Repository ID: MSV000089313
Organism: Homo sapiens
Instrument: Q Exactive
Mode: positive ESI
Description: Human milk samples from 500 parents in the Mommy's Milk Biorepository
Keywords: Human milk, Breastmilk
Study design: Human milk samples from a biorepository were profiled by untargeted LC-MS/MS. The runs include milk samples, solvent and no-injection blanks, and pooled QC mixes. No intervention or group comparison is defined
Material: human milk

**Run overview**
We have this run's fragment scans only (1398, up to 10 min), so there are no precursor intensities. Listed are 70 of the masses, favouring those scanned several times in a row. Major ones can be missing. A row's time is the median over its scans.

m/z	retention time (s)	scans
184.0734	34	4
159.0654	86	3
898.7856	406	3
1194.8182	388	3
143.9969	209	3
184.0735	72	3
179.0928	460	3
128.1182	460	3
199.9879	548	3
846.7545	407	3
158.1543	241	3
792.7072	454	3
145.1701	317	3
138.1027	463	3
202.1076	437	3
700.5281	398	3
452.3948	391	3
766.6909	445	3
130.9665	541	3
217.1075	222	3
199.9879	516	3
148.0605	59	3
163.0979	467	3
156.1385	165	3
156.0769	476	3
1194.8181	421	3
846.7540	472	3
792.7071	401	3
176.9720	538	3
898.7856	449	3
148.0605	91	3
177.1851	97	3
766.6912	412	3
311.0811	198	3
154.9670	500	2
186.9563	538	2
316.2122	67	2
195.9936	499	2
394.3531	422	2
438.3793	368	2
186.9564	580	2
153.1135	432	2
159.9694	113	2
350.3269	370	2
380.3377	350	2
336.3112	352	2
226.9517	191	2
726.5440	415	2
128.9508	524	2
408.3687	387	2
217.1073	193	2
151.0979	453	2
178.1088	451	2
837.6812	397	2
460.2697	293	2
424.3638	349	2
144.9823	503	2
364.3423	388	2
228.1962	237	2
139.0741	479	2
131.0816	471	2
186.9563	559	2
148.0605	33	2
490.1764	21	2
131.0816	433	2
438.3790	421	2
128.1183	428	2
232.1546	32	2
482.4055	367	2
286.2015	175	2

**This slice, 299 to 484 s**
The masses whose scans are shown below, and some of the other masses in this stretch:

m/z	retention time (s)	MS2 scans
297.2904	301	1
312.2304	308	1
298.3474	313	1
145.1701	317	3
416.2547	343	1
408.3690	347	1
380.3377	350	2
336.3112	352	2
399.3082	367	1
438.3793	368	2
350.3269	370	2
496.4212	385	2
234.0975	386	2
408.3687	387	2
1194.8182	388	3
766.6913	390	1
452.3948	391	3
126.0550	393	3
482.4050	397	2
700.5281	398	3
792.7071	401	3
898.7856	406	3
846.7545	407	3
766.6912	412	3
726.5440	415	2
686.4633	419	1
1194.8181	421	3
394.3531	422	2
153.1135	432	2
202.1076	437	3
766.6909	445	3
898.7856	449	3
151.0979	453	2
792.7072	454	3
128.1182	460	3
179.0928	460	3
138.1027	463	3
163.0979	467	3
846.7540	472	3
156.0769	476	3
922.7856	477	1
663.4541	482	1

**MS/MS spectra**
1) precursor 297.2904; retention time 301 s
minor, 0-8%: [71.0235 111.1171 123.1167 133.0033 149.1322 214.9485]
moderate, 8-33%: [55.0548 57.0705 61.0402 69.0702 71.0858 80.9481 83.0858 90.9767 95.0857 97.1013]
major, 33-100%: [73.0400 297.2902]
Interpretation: C18H37N2O+; most likely C18H36N2O as [M+H]+. No structure assigned.
Peak assignments: 55.0548 = C4H7+; 57.0705 = C4H9+; 69.0702 = C5H9+; 71.0235 = C2H3N2O+; 71.0858 = C5H11+; 73.0400 = C2H5N2O+; 83.0858 = C6H11+; 95.0857 = C7H11+; 97.1013 = C7H13+; 111.1171 = C8H15+ loss of C10H22N2O; 123.1167 = C9H15+ loss of C9H22N2O; 149.1322 = C11H17+; 297.2902 = precursor
Structure candidates for C18H36N2O [M+H]+, most likely first: [(Z)-heptadec-8-enyl]urea, CCCCCCCCC=CCCCCCCCNC(N)=O (0.28); something else (0.72)

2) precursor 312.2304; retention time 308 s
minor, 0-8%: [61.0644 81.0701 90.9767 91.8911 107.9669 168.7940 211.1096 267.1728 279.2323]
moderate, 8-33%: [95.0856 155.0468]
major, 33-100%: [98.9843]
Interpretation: The ion is C16H35KNO2+. This ion alone may not settle the call.
Peak assignments: 81.0701 = C6H9+; 95.0856 = C7H11+; 98.9843 = C2H4KO2+; 155.0468 = C6H12KO2+ loss of C10H23N; 211.1096 = C10H20KO2+ loss of C6H15N; 267.1728 = C14H28KO2+ loss of C2H7N

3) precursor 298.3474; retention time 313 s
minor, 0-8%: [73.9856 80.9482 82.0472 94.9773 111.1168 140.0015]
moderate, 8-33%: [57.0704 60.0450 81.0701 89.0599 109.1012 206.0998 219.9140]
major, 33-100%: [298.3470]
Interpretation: The ion is C20H44N+. This scan alone may not settle the call.

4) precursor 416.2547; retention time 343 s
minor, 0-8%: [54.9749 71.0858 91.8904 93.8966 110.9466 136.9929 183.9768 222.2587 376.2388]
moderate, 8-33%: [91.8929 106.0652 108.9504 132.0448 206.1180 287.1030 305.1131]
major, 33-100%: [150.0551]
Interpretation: Small ions: 106.0652 C7H8N+, 71.0858 C5H11+. Ranked ion formulas (unconfirmed): C23H34N3O4+ 0.20. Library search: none.

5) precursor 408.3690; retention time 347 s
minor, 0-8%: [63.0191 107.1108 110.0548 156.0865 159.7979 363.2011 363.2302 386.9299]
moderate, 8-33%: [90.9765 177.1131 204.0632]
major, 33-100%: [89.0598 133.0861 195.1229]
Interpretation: C22H50NO5+; most likely C22H46O5 as [M+NH4]+. No structure assigned.
Peak assignments: 195.1229 = C8H19O5+
Structure candidates for C22H46O5 [M+NH4]+, most likely first: 2-[2-[2-(2-tetradecoxyethoxy)ethoxy]ethoxy]ethanol, CCCCCCCCCCCCCCOCCOCCOCCOCCO (0.30); CCCCCCCCCCCCC(C)OCCOCCOCCOCCO (in silico) (0.03); something else (0.67)

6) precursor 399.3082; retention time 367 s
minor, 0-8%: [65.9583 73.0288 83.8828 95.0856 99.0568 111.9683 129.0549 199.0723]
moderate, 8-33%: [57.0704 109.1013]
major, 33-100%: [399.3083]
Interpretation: C21H44NaO5+; most likely C21H44O5 as [M+Na]+. No structure assigned. This ion alone may not settle the call.
Peak assignments: 57.0704 = C4H9+; 73.0288 = C3H5O2+; 95.0856 = C7H11+; 109.1013 = C8H13+; 129.0549 = C6H9O3+; 399.3083 = precursor

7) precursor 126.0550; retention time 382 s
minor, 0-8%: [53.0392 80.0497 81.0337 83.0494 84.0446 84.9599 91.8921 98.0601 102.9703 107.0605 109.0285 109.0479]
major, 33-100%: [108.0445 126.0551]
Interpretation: C6H8NO2+; most likely C6H7NO2 as [M+H]+. No structure assigned.
Peak assignments: 80.0497 = C5H6N+ loss of CH2O2; 81.0337 = C5H5O+ loss of CH3NO; 108.0445 = C6H6NO+ loss of H2O; 126.0551 = precursor
Structure candidates for C6H7NO2 [M+H]+, most likely first: 4-aminobenzene-1,3-diol, Nc1ccc(O)cc1O (0.11); 4-Aminocatechol, Nc1ccc(O)c(O)c1 (0.11); 3-aminobenzene-1,2-diol, Nc1cccc(O)c1O (0.07); 2-aminobenzene-1,3-diol, Nc1c(O)cccc1O (0.05); aminohydroquinone, Nc1cc(O)ccc1O (0.04); something else (0.62)

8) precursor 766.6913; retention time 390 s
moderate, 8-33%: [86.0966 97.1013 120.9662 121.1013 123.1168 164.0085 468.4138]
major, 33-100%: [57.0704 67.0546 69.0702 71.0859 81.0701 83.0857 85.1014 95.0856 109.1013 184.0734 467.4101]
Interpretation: Level 4: C47H92NO6+.
Peak assignments: 57.0704 = C4H9+; 67.0546 = C5H7+; 69.0702 = C5H9+; 71.0859 = C5H11+; 81.0701 = C6H9+; 83.0857 = C6H11+; 85.1014 = C6H13+; 86.0966 = C5H12N+; 95.0856 = C7H11+; 97.1013 = C7H13+; 109.1013 = C8H13+; 121.1013 = C9H13+; 123.1168 = C9H15+; 467.4101 = C29H55O4+

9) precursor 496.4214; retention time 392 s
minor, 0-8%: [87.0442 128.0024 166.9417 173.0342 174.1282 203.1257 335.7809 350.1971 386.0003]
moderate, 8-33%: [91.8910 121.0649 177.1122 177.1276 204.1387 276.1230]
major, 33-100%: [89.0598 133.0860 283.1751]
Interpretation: The ion is C26H58NO7+.
Peak assignments: 87.0442 = C4H7O2+; 121.0649 = C8H9O+; 174.1282 = C12H16N+; 177.1276 = C12H17O+; 204.1387 = C13H18NO+; 283.1751 = C12H27O7+

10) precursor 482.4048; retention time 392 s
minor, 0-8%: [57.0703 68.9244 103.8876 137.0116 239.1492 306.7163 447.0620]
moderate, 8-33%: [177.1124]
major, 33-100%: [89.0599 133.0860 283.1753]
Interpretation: C25H56NO7+; most likely C25H52O7 as [M+NH4]+. No structure assigned.
Peak assignments: 239.1492 = C10H23O6+; 283.1753 = C12H27O7+ loss of C13H29N
Structure candidates for C25H52O7 [M+NH4]+, most likely first: CCCCCCCCCCCCCOCCOCCOCCOCCOCCOCCO (0.28); CCCCCCCCCCCC(C)OCCOCCOCCOCCOCCOCCO (in silico) (0.06); something else (0.66)

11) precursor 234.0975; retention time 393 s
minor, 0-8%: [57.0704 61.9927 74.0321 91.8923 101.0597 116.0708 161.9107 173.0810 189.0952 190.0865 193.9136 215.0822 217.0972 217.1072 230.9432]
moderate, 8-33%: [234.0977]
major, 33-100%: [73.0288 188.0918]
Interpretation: The ion is C9H16NO6+.
Peak assignments: 73.0288 = C3H5O2+ loss of C6H11NO4; 188.0918 = C8H14NO4+ loss of CH2O2; 234.0977 = precursor
Structure candidates for C9H15NO6 [M+H]+, most likely first: 2-[bis(2-formyloxyethyl)amino]ethyl formate, O=COCCN(CCOC=O)CCOC=O (0.42); 3-[bis(2-formyloxyethyl)amino]propanoic acid, O=COCCN(CCOC=O)CCC(=O)O (0.05); 3-[bis(2-carboxyethyl)amino]propanoic acid, O=C(O)CCN(CCC(=O)O)CCC(=O)O (0.04); something else (0.49)

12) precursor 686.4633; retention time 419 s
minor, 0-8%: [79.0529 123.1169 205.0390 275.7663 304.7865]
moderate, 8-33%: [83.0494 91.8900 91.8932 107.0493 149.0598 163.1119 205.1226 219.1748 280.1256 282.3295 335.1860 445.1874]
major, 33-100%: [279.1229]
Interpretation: C40H64NO8+; most likely C40H60O8 as [M+NH4]+. No structure assigned. Class: Benzene and substituted derivatives.
Peak assignments: 83.0494 = C5H7O+; 107.0493 = C7H7O+; 123.1169 = C9H15+; 149.0598 = C9H9O2+; 163.1119 = C11H15O+; 205.1226 = C13H17O2+; 219.1748 = C15H23O+; 279.1229 = C15H19O5+; 335.1860 = C19H27O5+; 445.1874 = C24H29O8+
Structure candidates for C40H60O8 [M+NH4]+, most likely first: CC(C)(C)c1cc(CCC(=O)OCC2(COC(=O)CCc3cc(C(C)(C)C)c(O)c(C(C)(C)C)c3)COCOC2)cc(C(C)(C)C)c1O (in silico) (0.19); CC(COC=O)(COC(=O)CCc1cc(C(C)(C)C)c(O)c(C(C)(C)C)c1)COC(=O)CCc1cc(C(C)(C)C)c(O)c(C(C)(C)C)c1 (0.05); something else (0.76)

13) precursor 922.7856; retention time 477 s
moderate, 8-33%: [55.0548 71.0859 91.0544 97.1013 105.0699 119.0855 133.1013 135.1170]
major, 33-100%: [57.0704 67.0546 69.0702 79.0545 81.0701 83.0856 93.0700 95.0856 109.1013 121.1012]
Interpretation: Tentative composition C59H104NO6+.
Peak assignments: 55.0548 = C4H7+; 57.0704 = C4H9+; 67.0546 = C5H7+; 69.0702 = C5H9+; 71.0859 = C5H11+; 79.0545 = C6H7+; 81.0701 = C6H9+; 83.0856 = C6H11+; 91.0544 = C7H7+; 93.0700 = C7H9+; 95.0856 = C7H11+; 97.1013 = C7H13+; 105.0699 = C8H9+; 109.1013 = C8H13+; 119.0855 = C9H11+; 121.1012 = C9H13+; 133.1013 = C10H13+; 135.1170 = C10H15+

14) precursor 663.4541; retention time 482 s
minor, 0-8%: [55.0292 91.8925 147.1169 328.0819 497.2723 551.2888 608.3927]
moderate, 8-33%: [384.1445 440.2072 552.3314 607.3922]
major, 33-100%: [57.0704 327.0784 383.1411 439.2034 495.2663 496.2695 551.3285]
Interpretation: Tentative: Tris(2,4-di-tert-butylphenyl)phosphate (C42H63O4P, [M+H]+), CC(C)(C)c1ccc(OP(=O)(Oc2ccc(C(C)(C)C)cc2C(C)(C)C)Oc2ccc(C(C)(C)C)cc2C(C)(C)C)c(C(C)(C)C)c1, or a close isomer.
Peak assignments: 327.0784 = C18H16O4P+; 383.1411 = C22H24O4P+; 439.2034 = C26H32O4P+; 495.2663 = C30H40O4P+ loss of C12H24; 551.3285 = C34H48O4P+ loss of C8H16; 607.3922 = C38H56O4P+ loss of C4H8

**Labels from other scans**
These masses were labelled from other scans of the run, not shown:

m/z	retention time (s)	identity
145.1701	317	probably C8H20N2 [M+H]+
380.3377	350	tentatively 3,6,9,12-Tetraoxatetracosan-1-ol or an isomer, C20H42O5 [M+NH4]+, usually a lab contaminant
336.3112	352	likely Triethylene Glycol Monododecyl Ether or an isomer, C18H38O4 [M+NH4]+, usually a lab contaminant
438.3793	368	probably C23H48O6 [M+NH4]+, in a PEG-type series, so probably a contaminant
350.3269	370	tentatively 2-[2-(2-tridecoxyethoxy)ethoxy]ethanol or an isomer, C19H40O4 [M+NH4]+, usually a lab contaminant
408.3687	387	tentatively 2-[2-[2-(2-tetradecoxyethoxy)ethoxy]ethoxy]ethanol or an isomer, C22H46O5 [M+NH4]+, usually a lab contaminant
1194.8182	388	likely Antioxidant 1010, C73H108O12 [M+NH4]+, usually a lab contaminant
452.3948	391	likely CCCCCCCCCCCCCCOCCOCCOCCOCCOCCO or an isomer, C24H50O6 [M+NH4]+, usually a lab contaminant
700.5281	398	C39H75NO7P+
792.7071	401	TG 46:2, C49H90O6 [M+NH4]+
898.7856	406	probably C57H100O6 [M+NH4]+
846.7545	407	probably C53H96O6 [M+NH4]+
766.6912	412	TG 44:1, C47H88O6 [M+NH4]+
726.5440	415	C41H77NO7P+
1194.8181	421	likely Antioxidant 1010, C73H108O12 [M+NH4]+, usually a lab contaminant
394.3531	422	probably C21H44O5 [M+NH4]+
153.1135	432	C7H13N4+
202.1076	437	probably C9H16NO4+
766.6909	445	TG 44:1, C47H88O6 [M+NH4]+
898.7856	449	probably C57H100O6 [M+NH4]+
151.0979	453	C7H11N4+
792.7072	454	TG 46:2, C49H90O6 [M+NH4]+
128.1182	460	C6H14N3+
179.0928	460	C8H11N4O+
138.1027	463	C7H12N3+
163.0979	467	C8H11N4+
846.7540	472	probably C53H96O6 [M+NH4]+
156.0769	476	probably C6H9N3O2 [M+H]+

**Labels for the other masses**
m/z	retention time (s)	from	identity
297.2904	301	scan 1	probably C18H36N2O [M+H]+
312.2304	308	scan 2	probably C16H35KNO2+
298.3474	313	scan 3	probably C20H44N+
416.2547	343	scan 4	unassigned
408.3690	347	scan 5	probably C22H46O5 [M+NH4]+
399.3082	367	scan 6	probably C21H44O5 [M+Na]+
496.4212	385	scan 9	C26H58NO7+, in a PEG-type series, so probably a contaminant
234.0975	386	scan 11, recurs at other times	C9H16NO6+ (perhaps background, or a peak's tail)
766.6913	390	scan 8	C47H92NO6+
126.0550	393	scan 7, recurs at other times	probably C6H7NO2 [M+H]+ (perhaps background, or a peak's tail)
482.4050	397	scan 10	probably C25H52O7 [M+NH4]+
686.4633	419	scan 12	probably C40H60O8 [M+NH4]+
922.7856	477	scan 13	tentatively C59H104NO6+
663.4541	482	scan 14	tentatively Tris(2,4-di-tert-butylphenyl)phosphate or an isomer, C42H63O4P [M+H]+, usually a lab contaminant